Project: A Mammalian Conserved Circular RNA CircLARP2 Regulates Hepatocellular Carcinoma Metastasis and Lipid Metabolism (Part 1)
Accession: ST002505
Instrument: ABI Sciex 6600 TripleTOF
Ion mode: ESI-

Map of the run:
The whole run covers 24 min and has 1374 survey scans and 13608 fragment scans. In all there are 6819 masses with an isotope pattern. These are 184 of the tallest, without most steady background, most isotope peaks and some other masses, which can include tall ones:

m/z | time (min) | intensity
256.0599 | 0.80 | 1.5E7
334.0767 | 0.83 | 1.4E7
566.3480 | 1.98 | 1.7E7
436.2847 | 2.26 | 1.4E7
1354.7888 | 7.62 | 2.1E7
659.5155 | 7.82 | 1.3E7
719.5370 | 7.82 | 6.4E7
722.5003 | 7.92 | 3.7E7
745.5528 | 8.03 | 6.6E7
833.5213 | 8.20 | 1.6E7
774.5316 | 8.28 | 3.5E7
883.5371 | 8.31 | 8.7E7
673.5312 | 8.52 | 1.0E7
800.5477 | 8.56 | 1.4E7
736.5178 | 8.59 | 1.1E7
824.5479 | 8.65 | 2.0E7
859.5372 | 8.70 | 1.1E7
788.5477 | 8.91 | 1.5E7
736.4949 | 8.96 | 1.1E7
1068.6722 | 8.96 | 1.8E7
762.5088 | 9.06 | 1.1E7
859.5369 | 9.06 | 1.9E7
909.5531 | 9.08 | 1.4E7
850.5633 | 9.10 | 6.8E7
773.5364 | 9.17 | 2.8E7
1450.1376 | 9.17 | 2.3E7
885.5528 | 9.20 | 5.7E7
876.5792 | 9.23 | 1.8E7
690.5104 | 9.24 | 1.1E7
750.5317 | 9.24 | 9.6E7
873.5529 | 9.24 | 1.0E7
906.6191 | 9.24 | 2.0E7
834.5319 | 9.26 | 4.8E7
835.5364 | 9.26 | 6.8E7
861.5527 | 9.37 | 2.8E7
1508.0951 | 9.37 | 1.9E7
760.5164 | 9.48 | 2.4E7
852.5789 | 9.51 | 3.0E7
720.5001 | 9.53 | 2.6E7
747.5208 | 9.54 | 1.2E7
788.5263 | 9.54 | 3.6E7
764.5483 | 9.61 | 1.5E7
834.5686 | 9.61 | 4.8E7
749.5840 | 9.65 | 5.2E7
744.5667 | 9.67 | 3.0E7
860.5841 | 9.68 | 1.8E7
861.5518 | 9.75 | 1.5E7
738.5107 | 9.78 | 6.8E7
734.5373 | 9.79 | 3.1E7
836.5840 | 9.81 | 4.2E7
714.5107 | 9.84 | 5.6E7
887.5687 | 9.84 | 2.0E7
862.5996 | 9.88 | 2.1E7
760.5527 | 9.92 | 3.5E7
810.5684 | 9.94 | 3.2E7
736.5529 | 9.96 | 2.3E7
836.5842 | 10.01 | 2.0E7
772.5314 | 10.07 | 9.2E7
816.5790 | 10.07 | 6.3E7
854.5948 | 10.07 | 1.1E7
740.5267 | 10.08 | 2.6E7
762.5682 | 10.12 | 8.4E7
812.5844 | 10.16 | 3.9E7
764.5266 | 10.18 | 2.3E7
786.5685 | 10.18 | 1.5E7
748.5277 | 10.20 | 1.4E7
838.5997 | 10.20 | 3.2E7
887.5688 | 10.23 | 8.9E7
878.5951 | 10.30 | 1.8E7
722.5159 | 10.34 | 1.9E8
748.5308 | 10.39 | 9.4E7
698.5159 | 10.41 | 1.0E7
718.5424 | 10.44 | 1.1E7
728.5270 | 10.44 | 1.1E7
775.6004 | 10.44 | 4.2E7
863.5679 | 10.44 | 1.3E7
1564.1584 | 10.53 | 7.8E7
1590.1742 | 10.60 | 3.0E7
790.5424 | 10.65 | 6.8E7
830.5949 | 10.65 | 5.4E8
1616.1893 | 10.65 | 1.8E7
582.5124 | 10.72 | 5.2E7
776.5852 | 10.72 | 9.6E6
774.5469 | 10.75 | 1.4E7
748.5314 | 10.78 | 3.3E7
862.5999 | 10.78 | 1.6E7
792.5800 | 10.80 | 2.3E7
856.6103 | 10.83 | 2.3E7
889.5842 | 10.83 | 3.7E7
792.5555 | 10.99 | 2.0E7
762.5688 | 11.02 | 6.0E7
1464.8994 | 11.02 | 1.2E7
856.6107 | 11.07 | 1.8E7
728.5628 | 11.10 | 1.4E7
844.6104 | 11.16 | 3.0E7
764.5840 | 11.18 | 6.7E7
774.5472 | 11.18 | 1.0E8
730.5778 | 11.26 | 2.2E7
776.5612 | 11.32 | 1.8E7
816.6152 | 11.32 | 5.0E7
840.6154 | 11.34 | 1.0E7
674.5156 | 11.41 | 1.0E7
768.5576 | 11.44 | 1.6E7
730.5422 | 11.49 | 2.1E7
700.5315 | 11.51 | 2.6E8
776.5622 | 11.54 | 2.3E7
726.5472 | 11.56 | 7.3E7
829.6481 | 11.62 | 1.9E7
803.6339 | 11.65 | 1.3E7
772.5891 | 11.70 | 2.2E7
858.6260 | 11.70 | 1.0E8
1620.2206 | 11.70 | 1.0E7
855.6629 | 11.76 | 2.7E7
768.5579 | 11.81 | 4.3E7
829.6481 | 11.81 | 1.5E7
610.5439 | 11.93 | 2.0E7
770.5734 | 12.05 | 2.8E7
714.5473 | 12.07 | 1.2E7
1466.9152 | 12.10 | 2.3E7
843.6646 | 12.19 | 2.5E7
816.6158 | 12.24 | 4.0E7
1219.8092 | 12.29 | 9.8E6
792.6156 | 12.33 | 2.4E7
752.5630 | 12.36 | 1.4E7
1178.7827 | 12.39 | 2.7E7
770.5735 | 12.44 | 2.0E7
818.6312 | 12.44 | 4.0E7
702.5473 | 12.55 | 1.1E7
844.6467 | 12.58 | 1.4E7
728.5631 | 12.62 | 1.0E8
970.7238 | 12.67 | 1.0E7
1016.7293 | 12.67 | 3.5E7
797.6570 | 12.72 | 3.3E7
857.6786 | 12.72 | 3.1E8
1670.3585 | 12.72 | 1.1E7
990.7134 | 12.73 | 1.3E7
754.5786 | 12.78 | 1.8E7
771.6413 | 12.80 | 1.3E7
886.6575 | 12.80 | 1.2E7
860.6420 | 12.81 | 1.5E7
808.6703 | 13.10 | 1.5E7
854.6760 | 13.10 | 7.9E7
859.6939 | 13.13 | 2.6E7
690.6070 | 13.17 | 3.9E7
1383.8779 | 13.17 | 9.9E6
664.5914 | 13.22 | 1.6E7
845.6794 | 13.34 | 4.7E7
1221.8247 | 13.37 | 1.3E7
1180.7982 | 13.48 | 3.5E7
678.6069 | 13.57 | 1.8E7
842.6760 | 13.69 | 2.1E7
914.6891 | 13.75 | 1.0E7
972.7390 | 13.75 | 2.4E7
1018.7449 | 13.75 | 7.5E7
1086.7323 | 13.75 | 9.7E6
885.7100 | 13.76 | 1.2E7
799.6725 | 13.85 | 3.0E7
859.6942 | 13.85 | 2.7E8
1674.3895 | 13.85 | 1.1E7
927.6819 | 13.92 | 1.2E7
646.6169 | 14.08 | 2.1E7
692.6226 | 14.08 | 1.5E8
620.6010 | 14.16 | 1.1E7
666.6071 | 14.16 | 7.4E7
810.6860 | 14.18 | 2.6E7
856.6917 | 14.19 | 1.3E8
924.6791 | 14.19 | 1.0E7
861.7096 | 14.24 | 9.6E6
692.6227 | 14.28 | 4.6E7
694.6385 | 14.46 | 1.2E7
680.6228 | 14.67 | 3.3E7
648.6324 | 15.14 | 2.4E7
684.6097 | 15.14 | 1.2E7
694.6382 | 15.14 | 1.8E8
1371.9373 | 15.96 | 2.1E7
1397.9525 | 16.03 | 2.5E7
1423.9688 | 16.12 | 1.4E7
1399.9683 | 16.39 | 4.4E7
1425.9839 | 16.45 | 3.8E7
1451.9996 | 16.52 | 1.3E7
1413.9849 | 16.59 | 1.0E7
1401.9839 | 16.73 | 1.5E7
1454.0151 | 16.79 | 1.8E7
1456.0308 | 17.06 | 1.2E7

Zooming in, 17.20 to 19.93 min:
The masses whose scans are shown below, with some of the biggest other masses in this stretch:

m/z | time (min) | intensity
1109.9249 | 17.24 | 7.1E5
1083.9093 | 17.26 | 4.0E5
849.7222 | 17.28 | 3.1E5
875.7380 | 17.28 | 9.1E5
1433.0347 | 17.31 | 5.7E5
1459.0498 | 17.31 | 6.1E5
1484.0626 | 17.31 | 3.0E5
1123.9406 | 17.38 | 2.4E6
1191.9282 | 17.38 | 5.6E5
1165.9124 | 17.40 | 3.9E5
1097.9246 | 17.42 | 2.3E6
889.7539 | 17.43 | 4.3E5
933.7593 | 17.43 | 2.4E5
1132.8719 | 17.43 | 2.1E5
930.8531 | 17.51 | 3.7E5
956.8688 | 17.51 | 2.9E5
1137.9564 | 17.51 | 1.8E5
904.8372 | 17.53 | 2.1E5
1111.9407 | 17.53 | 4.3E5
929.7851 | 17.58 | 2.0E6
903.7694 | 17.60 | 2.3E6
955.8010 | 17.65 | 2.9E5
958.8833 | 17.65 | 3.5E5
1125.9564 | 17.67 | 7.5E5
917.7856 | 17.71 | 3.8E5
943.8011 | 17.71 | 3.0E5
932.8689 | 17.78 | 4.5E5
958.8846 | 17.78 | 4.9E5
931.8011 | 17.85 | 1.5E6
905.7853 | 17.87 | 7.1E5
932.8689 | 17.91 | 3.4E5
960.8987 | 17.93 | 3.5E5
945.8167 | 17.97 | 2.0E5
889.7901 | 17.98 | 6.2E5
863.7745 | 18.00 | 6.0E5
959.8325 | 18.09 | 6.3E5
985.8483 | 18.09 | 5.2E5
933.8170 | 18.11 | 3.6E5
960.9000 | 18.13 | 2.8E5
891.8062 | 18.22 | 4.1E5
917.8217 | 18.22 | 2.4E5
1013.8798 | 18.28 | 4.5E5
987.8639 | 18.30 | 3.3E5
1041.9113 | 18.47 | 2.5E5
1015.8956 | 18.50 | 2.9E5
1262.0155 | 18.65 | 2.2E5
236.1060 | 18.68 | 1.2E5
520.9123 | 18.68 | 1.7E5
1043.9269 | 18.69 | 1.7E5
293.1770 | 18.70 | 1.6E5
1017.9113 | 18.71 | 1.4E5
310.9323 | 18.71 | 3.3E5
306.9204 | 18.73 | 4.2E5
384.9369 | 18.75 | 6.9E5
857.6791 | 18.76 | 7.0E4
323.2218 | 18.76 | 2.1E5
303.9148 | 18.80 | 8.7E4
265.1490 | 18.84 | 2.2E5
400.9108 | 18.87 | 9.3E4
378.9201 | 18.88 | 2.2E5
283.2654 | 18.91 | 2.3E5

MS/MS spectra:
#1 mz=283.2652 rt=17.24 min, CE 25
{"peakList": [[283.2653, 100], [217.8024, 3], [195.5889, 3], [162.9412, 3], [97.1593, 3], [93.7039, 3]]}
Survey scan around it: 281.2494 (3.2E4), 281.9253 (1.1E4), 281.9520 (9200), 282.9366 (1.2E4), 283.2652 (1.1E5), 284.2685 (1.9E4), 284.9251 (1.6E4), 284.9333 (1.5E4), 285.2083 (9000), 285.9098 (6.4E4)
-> Ion formula probably C18H35O2-. A better scan would help confirm this.

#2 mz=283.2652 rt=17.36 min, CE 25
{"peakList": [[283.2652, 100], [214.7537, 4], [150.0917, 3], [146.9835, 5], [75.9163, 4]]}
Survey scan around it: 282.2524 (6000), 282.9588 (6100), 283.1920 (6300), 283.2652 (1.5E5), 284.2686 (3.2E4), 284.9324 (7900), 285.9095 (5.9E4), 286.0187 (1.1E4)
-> Ion formula probably C18H35O2-.

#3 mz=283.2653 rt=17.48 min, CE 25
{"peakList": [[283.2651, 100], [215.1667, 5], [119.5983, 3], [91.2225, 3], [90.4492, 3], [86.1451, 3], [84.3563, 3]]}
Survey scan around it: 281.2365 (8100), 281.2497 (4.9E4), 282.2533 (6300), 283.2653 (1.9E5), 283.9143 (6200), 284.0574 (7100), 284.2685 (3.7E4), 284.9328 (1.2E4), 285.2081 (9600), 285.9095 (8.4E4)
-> Ion formula C18H35O2-; adduct and structure open. A better scan would help confirm this.

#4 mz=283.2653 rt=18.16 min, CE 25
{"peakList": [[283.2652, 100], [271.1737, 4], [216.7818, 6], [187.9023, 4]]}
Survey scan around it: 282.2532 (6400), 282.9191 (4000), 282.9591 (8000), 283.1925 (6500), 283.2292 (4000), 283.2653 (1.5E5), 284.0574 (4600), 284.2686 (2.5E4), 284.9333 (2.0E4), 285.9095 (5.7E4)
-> Ion formula C18H35O2-; adduct and structure open.

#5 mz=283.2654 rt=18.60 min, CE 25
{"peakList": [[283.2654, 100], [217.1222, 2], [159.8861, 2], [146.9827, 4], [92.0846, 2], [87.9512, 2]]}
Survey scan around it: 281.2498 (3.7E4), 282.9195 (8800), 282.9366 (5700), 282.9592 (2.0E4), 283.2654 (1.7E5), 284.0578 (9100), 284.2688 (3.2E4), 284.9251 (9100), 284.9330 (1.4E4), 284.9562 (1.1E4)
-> Ion formula probably C18H35O2-.

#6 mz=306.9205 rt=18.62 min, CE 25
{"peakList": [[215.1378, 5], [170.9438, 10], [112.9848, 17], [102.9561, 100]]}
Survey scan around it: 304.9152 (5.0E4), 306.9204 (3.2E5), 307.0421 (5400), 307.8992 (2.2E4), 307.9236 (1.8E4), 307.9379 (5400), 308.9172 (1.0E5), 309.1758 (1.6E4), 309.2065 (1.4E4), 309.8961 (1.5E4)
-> Likely inorganic or metal-containing ion. Estimated probability 0.80.

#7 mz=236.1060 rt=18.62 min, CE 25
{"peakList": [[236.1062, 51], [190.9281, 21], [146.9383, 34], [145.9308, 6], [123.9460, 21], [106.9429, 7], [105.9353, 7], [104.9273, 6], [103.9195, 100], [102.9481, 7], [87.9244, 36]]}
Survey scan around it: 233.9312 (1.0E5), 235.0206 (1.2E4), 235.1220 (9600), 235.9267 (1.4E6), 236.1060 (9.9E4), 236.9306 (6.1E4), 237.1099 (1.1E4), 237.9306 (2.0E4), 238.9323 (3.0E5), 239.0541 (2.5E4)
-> Likely inorganic or metal-containing ion. Estimated probability 0.80. The spectrum may be mixed.

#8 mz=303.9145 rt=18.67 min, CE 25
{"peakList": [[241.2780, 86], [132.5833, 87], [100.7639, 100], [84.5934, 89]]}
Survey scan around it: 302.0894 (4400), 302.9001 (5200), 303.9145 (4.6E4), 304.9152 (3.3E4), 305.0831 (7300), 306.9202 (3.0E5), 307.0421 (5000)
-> Likely inorganic or metal-containing ion. A better scan would help confirm this. Estimated probability 0.78.

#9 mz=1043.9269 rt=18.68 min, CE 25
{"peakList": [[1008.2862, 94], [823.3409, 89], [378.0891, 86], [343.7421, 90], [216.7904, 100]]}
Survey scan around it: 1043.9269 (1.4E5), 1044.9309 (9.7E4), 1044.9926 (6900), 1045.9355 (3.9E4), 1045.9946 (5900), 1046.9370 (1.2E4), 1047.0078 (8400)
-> Ion formula probably C66H123O8-. A better scan would help confirm this. Some main peaks are unassigned, so the spectrum may be mixed.

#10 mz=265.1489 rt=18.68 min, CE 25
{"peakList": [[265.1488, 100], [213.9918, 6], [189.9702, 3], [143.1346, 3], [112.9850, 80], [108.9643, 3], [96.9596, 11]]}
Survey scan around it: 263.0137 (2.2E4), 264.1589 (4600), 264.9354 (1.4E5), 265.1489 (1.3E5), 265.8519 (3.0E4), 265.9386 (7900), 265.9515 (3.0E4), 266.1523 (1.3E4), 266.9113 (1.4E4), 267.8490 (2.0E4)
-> Likely inorganic or metal-containing ion. A better scan would help confirm this. Estimated probability 0.78. The spectrum may be mixed.

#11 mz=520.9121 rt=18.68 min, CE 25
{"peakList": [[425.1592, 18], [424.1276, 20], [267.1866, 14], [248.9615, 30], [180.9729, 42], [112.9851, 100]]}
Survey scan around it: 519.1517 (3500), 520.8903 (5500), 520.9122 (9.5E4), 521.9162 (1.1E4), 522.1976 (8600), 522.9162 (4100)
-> Likely inorganic or metal-containing ion. Estimated probability 0.80.

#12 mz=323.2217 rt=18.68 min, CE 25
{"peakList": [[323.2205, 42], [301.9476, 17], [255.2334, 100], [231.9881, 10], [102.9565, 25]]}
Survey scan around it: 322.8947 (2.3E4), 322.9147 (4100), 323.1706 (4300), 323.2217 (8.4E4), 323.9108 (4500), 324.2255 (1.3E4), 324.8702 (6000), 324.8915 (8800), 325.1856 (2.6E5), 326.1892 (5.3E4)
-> Ion formula probably C17H32NaO4-. Another ion of the same compound would help confirm this. Estimated probability 0.89.
Peak assignments: 255.2334 = C16H31O2- (CHNaO2 lost) | 323.2205 = precursor

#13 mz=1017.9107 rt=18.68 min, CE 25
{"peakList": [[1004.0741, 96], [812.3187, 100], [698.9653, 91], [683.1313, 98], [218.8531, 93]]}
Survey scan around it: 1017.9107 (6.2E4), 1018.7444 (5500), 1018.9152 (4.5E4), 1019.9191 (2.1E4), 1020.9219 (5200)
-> Ion formula probably C64H121O8-. Some main peaks are unassigned, so the spectrum may be mixed.

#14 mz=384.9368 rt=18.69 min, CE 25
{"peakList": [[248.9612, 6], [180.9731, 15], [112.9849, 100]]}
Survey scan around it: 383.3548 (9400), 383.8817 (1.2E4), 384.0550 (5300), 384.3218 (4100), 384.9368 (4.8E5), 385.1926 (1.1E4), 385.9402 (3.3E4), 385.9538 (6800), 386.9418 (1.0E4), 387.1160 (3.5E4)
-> Probably not a sample metabolite as such: salt cluster ion, C6O6F9Na2-. Estimated probability 0.96.

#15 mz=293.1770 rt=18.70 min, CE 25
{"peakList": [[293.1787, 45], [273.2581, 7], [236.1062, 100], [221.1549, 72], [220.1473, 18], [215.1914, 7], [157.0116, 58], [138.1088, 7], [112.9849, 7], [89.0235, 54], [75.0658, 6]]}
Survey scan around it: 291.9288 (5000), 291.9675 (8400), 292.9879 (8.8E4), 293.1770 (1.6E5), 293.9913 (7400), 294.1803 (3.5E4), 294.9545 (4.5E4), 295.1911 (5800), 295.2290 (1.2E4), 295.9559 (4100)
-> Likely formula C17H26O4 ([M-H]-, ion C17H25O4-). Estimated probability 0.97.
Peak assignments: 220.1473 = C14H20O2-• | 221.1549 = C14H21O2- (C3H4O2 lost) | 236.1062 = C13H16O4-• | 293.1787 = precursor

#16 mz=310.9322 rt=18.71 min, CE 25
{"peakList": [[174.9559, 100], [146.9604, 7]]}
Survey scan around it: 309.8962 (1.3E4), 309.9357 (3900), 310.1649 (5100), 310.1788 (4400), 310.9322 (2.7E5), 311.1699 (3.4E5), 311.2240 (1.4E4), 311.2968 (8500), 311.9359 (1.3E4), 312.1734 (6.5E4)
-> Likely inorganic or metal-containing ion. Estimated probability 0.80. The spectrum may be mixed.

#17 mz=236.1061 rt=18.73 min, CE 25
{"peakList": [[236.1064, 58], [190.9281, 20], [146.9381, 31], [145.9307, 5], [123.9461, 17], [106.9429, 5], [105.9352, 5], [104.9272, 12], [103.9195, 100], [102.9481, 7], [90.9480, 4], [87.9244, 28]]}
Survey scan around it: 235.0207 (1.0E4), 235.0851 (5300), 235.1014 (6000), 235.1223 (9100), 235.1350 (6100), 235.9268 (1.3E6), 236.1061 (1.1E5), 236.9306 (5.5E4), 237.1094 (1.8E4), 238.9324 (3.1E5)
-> Likely inorganic or metal-containing ion. Estimated probability 0.80. The spectrum may be mixed.

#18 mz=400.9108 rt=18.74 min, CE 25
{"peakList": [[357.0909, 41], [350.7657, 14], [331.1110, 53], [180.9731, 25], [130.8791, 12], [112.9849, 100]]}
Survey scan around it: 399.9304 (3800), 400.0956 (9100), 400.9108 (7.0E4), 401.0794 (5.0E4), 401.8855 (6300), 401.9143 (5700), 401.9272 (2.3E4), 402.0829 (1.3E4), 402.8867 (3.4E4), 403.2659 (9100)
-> Likely inorganic or metal-containing ion. Estimated probability 0.80.

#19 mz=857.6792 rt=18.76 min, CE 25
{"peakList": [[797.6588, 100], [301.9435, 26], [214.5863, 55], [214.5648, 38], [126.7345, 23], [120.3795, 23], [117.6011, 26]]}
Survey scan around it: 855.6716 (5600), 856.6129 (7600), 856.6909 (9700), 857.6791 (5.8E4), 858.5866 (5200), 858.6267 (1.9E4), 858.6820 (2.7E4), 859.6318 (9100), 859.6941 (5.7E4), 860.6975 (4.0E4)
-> Ion formula C48H94N2O8P-; adduct and structure open. A better scan would help confirm this. Some main peaks are unassigned, so the spectrum may be mixed.

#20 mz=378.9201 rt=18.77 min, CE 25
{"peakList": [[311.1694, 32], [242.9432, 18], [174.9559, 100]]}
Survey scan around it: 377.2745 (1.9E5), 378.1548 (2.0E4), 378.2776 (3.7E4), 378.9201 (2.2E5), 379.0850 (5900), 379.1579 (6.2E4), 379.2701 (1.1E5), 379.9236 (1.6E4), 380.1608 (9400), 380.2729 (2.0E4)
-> Likely inorganic or metal-containing ion. A better scan would help confirm this. Estimated probability 0.78.

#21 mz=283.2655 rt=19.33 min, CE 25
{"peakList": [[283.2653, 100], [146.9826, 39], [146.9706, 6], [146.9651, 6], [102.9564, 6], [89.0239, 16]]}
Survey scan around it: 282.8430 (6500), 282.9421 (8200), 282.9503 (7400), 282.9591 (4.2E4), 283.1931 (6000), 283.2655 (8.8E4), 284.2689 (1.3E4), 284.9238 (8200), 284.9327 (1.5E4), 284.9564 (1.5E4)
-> Ion formula probably C18H35O2-.

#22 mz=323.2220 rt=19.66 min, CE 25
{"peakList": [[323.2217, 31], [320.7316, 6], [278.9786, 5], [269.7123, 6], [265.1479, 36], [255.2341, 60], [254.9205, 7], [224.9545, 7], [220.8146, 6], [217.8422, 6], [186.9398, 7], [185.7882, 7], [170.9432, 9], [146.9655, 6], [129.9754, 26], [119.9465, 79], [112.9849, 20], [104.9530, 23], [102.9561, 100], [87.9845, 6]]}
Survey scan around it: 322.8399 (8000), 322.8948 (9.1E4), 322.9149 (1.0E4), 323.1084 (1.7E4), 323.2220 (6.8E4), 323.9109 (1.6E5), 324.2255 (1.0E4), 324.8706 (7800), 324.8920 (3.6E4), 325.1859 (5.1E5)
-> Ion formula probably C17H32NaO4-. Another ion of the same compound would help confirm this. Some main peaks are unassigned, so the spectrum may be mixed. The spectrum may be mixed.

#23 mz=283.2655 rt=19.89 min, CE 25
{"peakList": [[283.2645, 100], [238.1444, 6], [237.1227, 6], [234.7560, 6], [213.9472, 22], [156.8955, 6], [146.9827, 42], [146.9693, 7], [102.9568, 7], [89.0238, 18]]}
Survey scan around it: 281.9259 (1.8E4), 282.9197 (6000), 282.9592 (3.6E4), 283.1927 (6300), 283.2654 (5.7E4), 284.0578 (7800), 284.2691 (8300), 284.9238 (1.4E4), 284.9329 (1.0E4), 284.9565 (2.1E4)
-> Ion formula probably C18H35O2-. A better scan would help confirm this.

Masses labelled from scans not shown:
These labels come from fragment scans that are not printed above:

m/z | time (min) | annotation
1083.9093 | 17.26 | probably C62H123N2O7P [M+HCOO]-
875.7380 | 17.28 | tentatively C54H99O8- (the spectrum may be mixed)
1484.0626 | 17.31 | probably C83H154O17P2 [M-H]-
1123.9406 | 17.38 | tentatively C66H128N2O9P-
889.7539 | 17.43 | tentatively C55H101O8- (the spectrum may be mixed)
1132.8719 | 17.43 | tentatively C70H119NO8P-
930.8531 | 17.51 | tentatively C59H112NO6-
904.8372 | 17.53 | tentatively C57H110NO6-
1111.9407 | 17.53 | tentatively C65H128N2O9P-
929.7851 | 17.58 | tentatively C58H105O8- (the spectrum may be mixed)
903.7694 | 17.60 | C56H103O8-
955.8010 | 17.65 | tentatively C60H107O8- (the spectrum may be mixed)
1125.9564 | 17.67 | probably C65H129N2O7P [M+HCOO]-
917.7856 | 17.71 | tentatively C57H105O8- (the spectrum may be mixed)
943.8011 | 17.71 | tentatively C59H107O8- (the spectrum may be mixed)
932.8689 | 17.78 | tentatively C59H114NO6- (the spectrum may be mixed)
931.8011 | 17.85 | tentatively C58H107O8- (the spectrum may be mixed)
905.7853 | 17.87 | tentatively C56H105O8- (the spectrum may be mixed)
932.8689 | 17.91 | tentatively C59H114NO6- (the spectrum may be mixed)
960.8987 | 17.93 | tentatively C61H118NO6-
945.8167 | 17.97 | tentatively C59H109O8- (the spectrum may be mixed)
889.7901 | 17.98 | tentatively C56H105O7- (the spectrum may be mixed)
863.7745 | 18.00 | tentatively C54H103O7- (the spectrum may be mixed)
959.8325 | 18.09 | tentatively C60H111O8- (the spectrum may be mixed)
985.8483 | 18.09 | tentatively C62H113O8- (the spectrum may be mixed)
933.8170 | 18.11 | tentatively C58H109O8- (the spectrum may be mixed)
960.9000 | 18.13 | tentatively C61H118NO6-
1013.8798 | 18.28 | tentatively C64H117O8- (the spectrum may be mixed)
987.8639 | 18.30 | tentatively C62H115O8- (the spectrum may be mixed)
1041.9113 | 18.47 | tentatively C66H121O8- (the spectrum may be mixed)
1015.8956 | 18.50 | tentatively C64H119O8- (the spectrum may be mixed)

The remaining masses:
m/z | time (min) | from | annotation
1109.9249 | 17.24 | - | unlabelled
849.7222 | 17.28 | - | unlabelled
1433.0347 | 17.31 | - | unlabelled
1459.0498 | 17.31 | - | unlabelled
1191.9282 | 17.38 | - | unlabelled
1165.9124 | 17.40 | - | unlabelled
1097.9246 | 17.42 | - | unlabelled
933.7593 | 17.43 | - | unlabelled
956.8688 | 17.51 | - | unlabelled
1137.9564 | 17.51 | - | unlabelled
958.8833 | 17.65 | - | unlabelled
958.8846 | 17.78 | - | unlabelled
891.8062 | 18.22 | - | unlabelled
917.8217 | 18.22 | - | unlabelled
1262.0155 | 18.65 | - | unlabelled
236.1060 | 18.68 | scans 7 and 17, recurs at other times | probably an inorganic or metal-containing ion (perhaps background, or a peak's tail)
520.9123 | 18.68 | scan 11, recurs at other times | probably an inorganic or metal-containing ion (perhaps background, or a peak's tail)
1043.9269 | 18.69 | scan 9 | tentatively C66H123O8- (the spectrum may be mixed)
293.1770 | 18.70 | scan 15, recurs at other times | probably C17H26O4 [M-H]- (perhaps background, or a peak's tail)
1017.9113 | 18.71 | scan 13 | tentatively C64H121O8- (the spectrum may be mixed)
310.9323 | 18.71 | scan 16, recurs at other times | probably an inorganic or metal-containing ion (perhaps background, or a peak's tail)
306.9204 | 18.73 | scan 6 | probably an inorganic or metal-containing ion
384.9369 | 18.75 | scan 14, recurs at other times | probably a salt cluster ion (perhaps background, or a peak's tail)
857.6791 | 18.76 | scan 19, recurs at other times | probably C48H94N2O8P- (the spectrum may be mixed) (perhaps background, or a peak's tail)
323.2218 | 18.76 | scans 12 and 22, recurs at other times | tentatively C17H32NaO4- (perhaps background, or a peak's tail)
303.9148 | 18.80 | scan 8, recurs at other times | probably an inorganic or metal-containing ion (perhaps background, or a peak's tail)
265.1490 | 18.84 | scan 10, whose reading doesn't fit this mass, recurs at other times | unlabelled (perhaps background, or a peak's tail)
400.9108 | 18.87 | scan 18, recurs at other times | probably an inorganic or metal-containing ion (perhaps background, or a peak's tail)
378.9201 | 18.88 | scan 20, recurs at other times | probably an inorganic or metal-containing ion (perhaps background, or a peak's tail)
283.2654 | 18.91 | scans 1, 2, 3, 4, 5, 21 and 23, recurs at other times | tentatively C18H35O2- (perhaps background, or a peak's tail)